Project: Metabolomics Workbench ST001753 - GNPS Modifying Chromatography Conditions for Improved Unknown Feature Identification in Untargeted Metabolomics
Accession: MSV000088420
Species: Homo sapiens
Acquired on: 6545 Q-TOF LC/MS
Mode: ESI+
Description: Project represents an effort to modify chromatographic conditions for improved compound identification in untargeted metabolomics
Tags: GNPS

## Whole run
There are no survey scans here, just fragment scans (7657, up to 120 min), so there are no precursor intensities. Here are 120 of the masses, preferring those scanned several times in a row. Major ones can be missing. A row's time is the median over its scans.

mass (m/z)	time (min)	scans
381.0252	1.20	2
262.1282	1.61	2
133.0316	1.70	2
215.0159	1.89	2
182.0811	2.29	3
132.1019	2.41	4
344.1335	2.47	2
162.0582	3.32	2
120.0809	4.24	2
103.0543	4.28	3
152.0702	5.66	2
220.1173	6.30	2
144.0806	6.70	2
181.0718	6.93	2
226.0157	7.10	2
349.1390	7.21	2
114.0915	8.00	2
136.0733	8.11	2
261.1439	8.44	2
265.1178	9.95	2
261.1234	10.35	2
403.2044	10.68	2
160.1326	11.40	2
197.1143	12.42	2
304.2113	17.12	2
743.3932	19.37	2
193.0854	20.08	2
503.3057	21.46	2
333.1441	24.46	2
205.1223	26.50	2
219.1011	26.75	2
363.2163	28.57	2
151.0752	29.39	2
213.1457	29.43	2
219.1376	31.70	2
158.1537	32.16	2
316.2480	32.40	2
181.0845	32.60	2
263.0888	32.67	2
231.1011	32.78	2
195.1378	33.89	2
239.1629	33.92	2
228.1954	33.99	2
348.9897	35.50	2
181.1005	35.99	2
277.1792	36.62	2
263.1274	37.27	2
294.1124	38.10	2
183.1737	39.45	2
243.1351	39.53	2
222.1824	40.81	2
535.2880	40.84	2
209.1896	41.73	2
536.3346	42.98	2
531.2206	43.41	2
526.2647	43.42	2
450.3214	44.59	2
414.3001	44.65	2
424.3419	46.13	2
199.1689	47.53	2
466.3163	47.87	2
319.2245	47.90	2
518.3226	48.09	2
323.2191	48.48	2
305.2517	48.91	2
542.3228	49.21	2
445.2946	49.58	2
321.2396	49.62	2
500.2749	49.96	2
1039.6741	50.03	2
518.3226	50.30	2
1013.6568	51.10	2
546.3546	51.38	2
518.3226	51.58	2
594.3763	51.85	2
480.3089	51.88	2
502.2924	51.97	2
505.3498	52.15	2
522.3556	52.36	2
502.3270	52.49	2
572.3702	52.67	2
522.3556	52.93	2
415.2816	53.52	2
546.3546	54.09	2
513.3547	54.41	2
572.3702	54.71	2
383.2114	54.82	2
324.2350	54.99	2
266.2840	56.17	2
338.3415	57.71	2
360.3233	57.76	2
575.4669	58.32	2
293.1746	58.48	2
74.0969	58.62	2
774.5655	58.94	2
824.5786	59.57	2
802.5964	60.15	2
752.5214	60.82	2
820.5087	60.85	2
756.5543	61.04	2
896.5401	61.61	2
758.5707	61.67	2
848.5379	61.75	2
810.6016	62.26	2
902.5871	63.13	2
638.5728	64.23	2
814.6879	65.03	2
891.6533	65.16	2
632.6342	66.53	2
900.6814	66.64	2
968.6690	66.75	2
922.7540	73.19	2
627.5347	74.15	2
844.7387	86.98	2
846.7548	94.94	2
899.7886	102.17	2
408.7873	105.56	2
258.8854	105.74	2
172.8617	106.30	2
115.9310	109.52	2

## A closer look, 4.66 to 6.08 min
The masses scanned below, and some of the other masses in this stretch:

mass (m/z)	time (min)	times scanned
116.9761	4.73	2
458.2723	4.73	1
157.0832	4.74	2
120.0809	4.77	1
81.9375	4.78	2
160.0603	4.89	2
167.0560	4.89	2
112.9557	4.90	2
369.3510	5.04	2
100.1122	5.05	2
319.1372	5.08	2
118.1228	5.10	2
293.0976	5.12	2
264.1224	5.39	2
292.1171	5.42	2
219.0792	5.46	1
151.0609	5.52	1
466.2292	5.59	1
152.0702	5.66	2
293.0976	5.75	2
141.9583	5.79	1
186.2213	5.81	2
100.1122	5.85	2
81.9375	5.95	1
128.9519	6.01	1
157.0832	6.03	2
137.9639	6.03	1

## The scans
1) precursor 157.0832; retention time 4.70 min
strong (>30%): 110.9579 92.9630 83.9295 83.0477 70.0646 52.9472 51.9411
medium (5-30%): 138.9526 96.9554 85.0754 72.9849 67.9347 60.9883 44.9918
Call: Fragments with one fitting formula: 85.0754 C4H9N2+. No confident formula. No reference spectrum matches.

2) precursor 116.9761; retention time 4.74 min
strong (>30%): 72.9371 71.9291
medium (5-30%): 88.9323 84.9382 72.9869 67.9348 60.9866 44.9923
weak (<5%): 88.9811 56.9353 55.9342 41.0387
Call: Reads as inorganic or metal-containing ion. Estimated probability 0.80.

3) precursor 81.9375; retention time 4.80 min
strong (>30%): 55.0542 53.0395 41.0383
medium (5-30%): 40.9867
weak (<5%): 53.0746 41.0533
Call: No confident formula. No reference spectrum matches.

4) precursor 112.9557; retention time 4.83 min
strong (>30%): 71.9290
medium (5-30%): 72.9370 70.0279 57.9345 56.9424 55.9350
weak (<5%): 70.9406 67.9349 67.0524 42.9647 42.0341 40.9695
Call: Reads as inorganic or metal-containing ion. Estimated probability 0.80.

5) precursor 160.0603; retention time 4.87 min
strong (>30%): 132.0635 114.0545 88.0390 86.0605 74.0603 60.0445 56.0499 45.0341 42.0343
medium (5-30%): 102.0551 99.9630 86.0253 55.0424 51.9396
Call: C6H10NO4+; most likely C6H9NO4 as [M+H]+. No structure assigned. Estimated probability 0.93.
Peak assignments:
  114.0545 C5H8NO2+ (loss of CH2O2)
  102.0551 C4H8NO2+ (loss of C2H2O2)
  88.0390 C3H6NO2+ (loss of C3H4O2)
  86.0605 C4H8NO+ (loss of C2H2O3)
  74.0603 C3H8NO+ (loss of C3H2O3)
  60.0445 C2H6NO+
  56.0499 C3H6N+
  45.0341 C2H5O+
  42.0343 C2H4N+
Ranked candidates:
  2-(2-oxomorpholin-4-yl)acetic acid, O=C(O)CN1CCOC(=O)C1 as [M+H]+ 16%
  N-(2-hydroxyethyl)iminodiacetic acid, O=C(O)CN(CCO)CC(=O)O as [M+H-H2O]+ 16%
  4-(2-hydroxyethyl)morpholine-2,5-dione, O=C1CN(CCO)C(=O)CO1 as [M+H]+ 7%
  other 61%

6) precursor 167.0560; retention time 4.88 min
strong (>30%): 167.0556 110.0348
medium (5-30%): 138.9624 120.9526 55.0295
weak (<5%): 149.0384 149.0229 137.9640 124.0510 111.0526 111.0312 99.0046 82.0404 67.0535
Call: [M+H]+ of C6H6N4O2; best candidate, uncertain: 1-Methylxanthine, Cn1c(=O)[nH]c2nc[nH]c2c1=O. Estimated probability 0.65.
Peak assignments:
  167.0556 C6H7N4O2+ (precursor)
  124.0510 C5H6N3O+ (loss of HNCO)
  110.0348 C4H4N3O+ (loss of C2H3NO)
  55.0295 C2H3N2+
Ranked candidates for C6H6N4O2 [M+H]+:
  1-Methylxanthine, Cn1c(=O)[nH]c2nc[nH]c2c1=O 65%
  other 35%

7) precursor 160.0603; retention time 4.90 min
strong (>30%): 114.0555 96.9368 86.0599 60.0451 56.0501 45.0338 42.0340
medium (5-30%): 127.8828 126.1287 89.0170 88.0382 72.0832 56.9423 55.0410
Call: C6H10NO4+; most likely C6H9NO4 as [M+H]+. No structure assigned. Estimated probability 0.91.
Peak assignments:
  114.0555 C5H8NO2+ (loss of CH2O2)
  88.0382 C3H6NO2+ (loss of C3H4O2)
  86.0599 C4H8NO+ (loss of C2H2O3)
  60.0451 C2H6NO+
  56.0501 C3H6N+
  45.0338 C2H5O+
  42.0340 C2H4N+
Ranked candidates:
  2-(2-oxomorpholin-4-yl)acetic acid, O=C(O)CN1CCOC(=O)C1 as [M+H]+ 16%
  N-(2-hydroxyethyl)iminodiacetic acid, O=C(O)CN(CCO)CC(=O)O as [M+H-H2O]+ 16%
  4-(2-hydroxyethyl)morpholine-2,5-dione, O=C1CN(CCO)C(=O)CO1 as [M+H]+ 7%
  other 61%

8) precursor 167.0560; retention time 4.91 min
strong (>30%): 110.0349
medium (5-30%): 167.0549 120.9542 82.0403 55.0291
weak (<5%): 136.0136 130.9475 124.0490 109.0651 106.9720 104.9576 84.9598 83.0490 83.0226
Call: Tentative composition C6H7N4O2+. The call may need more than this one scan. Estimated probability 0.57.
Peak assignments:
  167.0549 C6H7N4O2+ (precursor)
  110.0349 C4H4N3O+ (loss of C2H3NO)
  82.0403 C3H4N3+ (loss of C3H3NO2)
  55.0291 C2H3N2+
Ranked candidates for C6H6N4O2 [M+H]+:
  1-Methylxanthine, Cn1c(=O)[nH]c2nc[nH]c2c1=O 36%
  other 64%

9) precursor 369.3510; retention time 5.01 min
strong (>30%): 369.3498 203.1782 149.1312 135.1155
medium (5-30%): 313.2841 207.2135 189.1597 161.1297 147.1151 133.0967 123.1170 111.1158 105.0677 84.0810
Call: Fragments with one fitting formula: 133.0967 C5H13N2O2+, 123.1170 C9H15+, 111.1158 C8H15+, 84.0810 C5H10N+. No confident formula. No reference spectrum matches.

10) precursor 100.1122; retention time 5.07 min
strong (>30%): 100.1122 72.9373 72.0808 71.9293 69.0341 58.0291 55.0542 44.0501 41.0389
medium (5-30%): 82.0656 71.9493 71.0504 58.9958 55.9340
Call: C6H14N+; most likely C6H13N as [M+H]+. No structure assigned.

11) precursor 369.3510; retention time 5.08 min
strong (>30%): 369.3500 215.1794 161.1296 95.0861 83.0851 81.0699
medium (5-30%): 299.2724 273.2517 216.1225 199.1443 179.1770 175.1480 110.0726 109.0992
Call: Fragments with one fitting formula: 95.0861 C7H11+, 83.0851 C6H11+, 81.0699 C6H9+. No confident formula. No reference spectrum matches.

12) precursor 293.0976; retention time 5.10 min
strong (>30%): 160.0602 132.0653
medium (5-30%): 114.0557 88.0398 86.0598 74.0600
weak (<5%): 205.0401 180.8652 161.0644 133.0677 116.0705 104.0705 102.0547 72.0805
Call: [M+H]+, C10H16N2O8, O=C(O)CN(CCN(CC(=O)O)CC(=O)O)CC(=O)O, EDTA [level 2] Stereochemistry is not determined.
Peak assignments:
  160.0602 C6H10NO4+ (*CCN(CC(=O)O)CC(=O)O)
  132.0653 C5H10NO3+
  104.0705 C4H10NO2+
  102.0547 C4H8NO2+
  88.0398 C3H6NO2+
  86.0598 C4H8NO+
  74.0600 C3H8NO+

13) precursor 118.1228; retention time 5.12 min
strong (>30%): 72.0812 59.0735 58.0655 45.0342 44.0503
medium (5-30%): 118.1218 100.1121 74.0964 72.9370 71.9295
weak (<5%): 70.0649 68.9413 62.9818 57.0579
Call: C6H15NO, [M+H]+: N,N-Diethylethanolamine or an isomer (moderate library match). CCN(CC)CCO.
Peak assignments:
  118.1218 C6H16NO+ (precursor)
  100.1121 C6H14N+ (loss of H2O)
  74.0964 C4H12N+ (loss of C2H4O)
  72.0812 C4H10N+ (loss of C2H6O)
  70.0649 C4H8N+
  58.0655 C3H8N+ (loss of C3H8O)
  45.0342 C2H5O+ (loss of C4H11N)
  44.0503 C2H6N+ (loss of C4H10O)

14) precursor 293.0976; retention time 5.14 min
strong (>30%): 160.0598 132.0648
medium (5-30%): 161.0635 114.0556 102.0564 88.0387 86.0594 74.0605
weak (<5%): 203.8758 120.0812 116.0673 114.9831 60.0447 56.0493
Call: Putatively EDTA (C10H16N2O8, [M+H]+): C(CN(CC(=O)O)CC(=O)O)N(CC(=O)O)CC(=O)O.
Peak assignments:
  160.0598 C6H10NO4+ (*CCN(CC(=O)O)CC(=O)O)
  132.0648 C5H10NO3+
  114.0556 C5H8NO2+
  88.0387 C3H6NO2+
  86.0594 C4H8NO+
  74.0605 C3H8NO+
  60.0447 C2H6NO+
  56.0493 C3H6N+

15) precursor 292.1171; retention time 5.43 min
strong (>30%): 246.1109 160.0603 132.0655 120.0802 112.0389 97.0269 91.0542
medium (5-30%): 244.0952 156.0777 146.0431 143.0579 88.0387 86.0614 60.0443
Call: Best formula C15H17NO5 as [M+H]+; not identified further.
Peak assignments:
  246.1109 C14H16NO3+ (loss of CH2O2)
  244.0952 C14H14NO3+ (loss of CH4O2)
  160.0603 C6H10NO4+
  132.0655 C5H10NO3+
  120.0802 C8H10N+
  112.0389 C5H6NO2+
  91.0542 C7H7+
  88.0387 C3H6NO2+
  60.0443 C2H6NO+

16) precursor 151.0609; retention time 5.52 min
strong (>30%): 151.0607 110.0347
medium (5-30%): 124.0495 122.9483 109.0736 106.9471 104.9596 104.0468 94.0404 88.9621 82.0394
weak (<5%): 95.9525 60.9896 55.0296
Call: Tentative composition C6H7N4O+. The call may need more than this one scan. Estimated probability 0.79.
Peak assignments:
  151.0607 C6H7N4O+ (precursor)
  124.0495 C5H6N3O+ (loss of HCN)
  110.0347 C4H4N3O+ (loss of C2H3N)
  94.0404 C4H4N3+ (loss of C2H3NO)
  82.0394 C3H4N3+ (loss of C3H3NO)
  55.0296 C2H3N2+ (loss of C4H4N2O)

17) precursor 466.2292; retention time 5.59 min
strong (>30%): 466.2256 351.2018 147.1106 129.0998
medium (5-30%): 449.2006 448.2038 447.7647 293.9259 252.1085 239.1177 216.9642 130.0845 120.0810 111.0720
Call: Tentative composition C21H32N5O7+. Estimated probability 0.53.
Peak assignments:
  466.2256 C21H32N5O7+ (precursor)
  449.2006 C21H29N4O7+ (loss of NH3)
  351.2018 C17H27N4O4+
  239.1177 C15H15N2O+
  120.0810 C8H10N+

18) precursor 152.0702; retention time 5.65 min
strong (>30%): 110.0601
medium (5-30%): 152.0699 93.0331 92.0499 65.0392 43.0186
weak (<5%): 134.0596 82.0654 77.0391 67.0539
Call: Acetaminophen, CC(=O)Nc1ccc(O)cc1; C8H9NO2, [M+H]+. No standard was run. Estimated probability 0.92.
Peak assignments:
  152.0699 C8H10NO2+ (precursor)
  110.0601 C6H8NO+ (loss of C2H2O)
  93.0331 C6H5O+ (*c1ccc(O)cc1)
  92.0499 C6H6N+ (loss of C2H4O2)
  65.0392 C5H5+ (loss of C3H5NO2)
  43.0186 C2H3O+
Ranked candidates for C8H9NO2 [M+H]+:
  Acetaminophen, CC(=O)Nc1ccc(O)cc1 92%
  other 8%

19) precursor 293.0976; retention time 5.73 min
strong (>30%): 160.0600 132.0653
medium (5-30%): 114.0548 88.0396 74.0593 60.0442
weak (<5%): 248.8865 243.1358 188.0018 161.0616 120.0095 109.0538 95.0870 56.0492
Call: Neutral formula C10H16N2O8 ([M+H]+); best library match EDTA, SMILES O=C(O)CN(CCN(CC(=O)O)CC(=O)O)CC(=O)O. A positional isomer or stereoisomer could give the same spectrum.
Peak assignments:
  160.0600 C6H10NO4+ (*CCN(CC(=O)O)CC(=O)O)
  132.0653 C5H10NO3+
  114.0548 C5H8NO2+
  88.0396 C3H6NO2+
  74.0593 C3H8NO+
  60.0442 C2H6NO+
  56.0492 C3H6N+

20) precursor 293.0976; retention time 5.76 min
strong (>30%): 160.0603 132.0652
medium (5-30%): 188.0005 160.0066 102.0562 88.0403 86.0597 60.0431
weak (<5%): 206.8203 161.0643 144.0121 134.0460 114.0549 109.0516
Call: [M+H]+, C10H16N2O8, O=C(O)CN(CCN(CC(=O)O)CC(=O)O)CC(=O)O, EDTA [level 2].
Peak assignments:
  160.0603 C6H10NO4+ (*CCN(CC(=O)O)CC(=O)O)
  132.0652 C5H10NO3+
  114.0549 C5H8NO2+
  86.0597 C4H8NO+

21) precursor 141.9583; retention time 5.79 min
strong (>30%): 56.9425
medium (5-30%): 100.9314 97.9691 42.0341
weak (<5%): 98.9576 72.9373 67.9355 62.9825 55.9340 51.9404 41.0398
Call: Reads as inorganic or metal-containing ion. Estimated probability 0.80.

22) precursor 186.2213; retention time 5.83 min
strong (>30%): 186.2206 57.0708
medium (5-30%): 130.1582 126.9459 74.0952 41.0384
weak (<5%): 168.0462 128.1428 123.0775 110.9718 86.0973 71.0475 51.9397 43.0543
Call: Tentative composition C12H28N+. The call may need more than this one scan.

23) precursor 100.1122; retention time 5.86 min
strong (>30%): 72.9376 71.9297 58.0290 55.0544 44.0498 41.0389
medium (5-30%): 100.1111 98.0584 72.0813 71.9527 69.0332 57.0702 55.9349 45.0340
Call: C6H14N+; most likely C6H13N as [M+H]+. No structure assigned.

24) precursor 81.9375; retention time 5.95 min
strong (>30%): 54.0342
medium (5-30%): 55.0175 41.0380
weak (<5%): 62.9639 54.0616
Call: No confident formula. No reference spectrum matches.

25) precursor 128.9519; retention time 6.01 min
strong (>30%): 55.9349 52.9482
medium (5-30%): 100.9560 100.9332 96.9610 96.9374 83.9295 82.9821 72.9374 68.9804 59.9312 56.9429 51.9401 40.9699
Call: Reads as inorganic or metal-containing ion. Estimated probability 0.80.

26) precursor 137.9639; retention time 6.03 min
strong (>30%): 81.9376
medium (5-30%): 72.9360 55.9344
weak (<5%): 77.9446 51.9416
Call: Reads as inorganic or metal-containing ion. Estimated probability 0.80.

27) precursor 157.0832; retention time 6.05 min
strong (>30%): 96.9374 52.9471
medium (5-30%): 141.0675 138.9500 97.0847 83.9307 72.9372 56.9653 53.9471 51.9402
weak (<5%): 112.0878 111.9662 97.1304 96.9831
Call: Reads as inorganic or metal-containing ion. Estimated probability 0.80.

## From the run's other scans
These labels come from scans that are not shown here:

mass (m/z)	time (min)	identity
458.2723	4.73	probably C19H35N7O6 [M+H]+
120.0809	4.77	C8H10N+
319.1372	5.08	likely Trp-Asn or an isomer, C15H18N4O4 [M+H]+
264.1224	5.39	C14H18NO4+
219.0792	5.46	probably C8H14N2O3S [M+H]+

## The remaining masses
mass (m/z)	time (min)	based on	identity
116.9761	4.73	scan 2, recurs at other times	probably an inorganic or metal-containing ion (perhaps background, or a peak's tail)
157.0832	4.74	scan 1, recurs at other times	no label (perhaps background, or a peak's tail)
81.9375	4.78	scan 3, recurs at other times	no label (perhaps background, or a peak's tail)
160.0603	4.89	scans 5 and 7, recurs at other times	probably C6H9NO4 [M+H]+ (perhaps background, or a peak's tail)
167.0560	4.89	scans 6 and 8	tentatively 1-Methylxanthine, C6H6N4O2 [M+H]+
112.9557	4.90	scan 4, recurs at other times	probably an inorganic or metal-containing ion (perhaps background, or a peak's tail)
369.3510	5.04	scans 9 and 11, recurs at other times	no label (perhaps background, or a peak's tail)
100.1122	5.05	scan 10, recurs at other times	probably C6H13N [M+H]+ (perhaps background, or a peak's tail)
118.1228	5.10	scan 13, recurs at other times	tentatively N,N-Diethylethanolamine or an isomer, C6H15NO [M+H]+, usually a lab contaminant (perhaps background, or a peak's tail)
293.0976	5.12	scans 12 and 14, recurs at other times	putatively EDTA, C10H16N2O8 [M+H]+, usually a lab contaminant (perhaps background, or a peak's tail)
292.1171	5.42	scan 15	probably C15H17NO5 [M+H]+
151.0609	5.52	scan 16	tentatively C6H7N4O+
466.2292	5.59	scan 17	tentatively C21H32N5O7+
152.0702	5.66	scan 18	Acetaminophen, C8H9NO2 [M+H]+
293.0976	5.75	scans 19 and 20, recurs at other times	putatively EDTA, C10H16N2O8 [M+H]+, usually a lab contaminant (perhaps background, or a peak's tail)
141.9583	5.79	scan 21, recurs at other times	probably an inorganic or metal-containing ion (perhaps background, or a peak's tail)
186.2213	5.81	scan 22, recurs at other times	tentatively C12H28N+ (perhaps background, or a peak's tail)
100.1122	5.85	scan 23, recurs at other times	probably C6H13N [M+H]+ (perhaps background, or a peak's tail)
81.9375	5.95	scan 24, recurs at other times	no label (perhaps background, or a peak's tail)
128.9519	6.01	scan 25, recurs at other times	probably an inorganic or metal-containing ion (perhaps background, or a peak's tail)
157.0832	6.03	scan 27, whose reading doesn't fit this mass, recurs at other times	no label (perhaps background, or a peak's tail)
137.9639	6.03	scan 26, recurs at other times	probably an inorganic or metal-containing ion (perhaps background, or a peak's tail)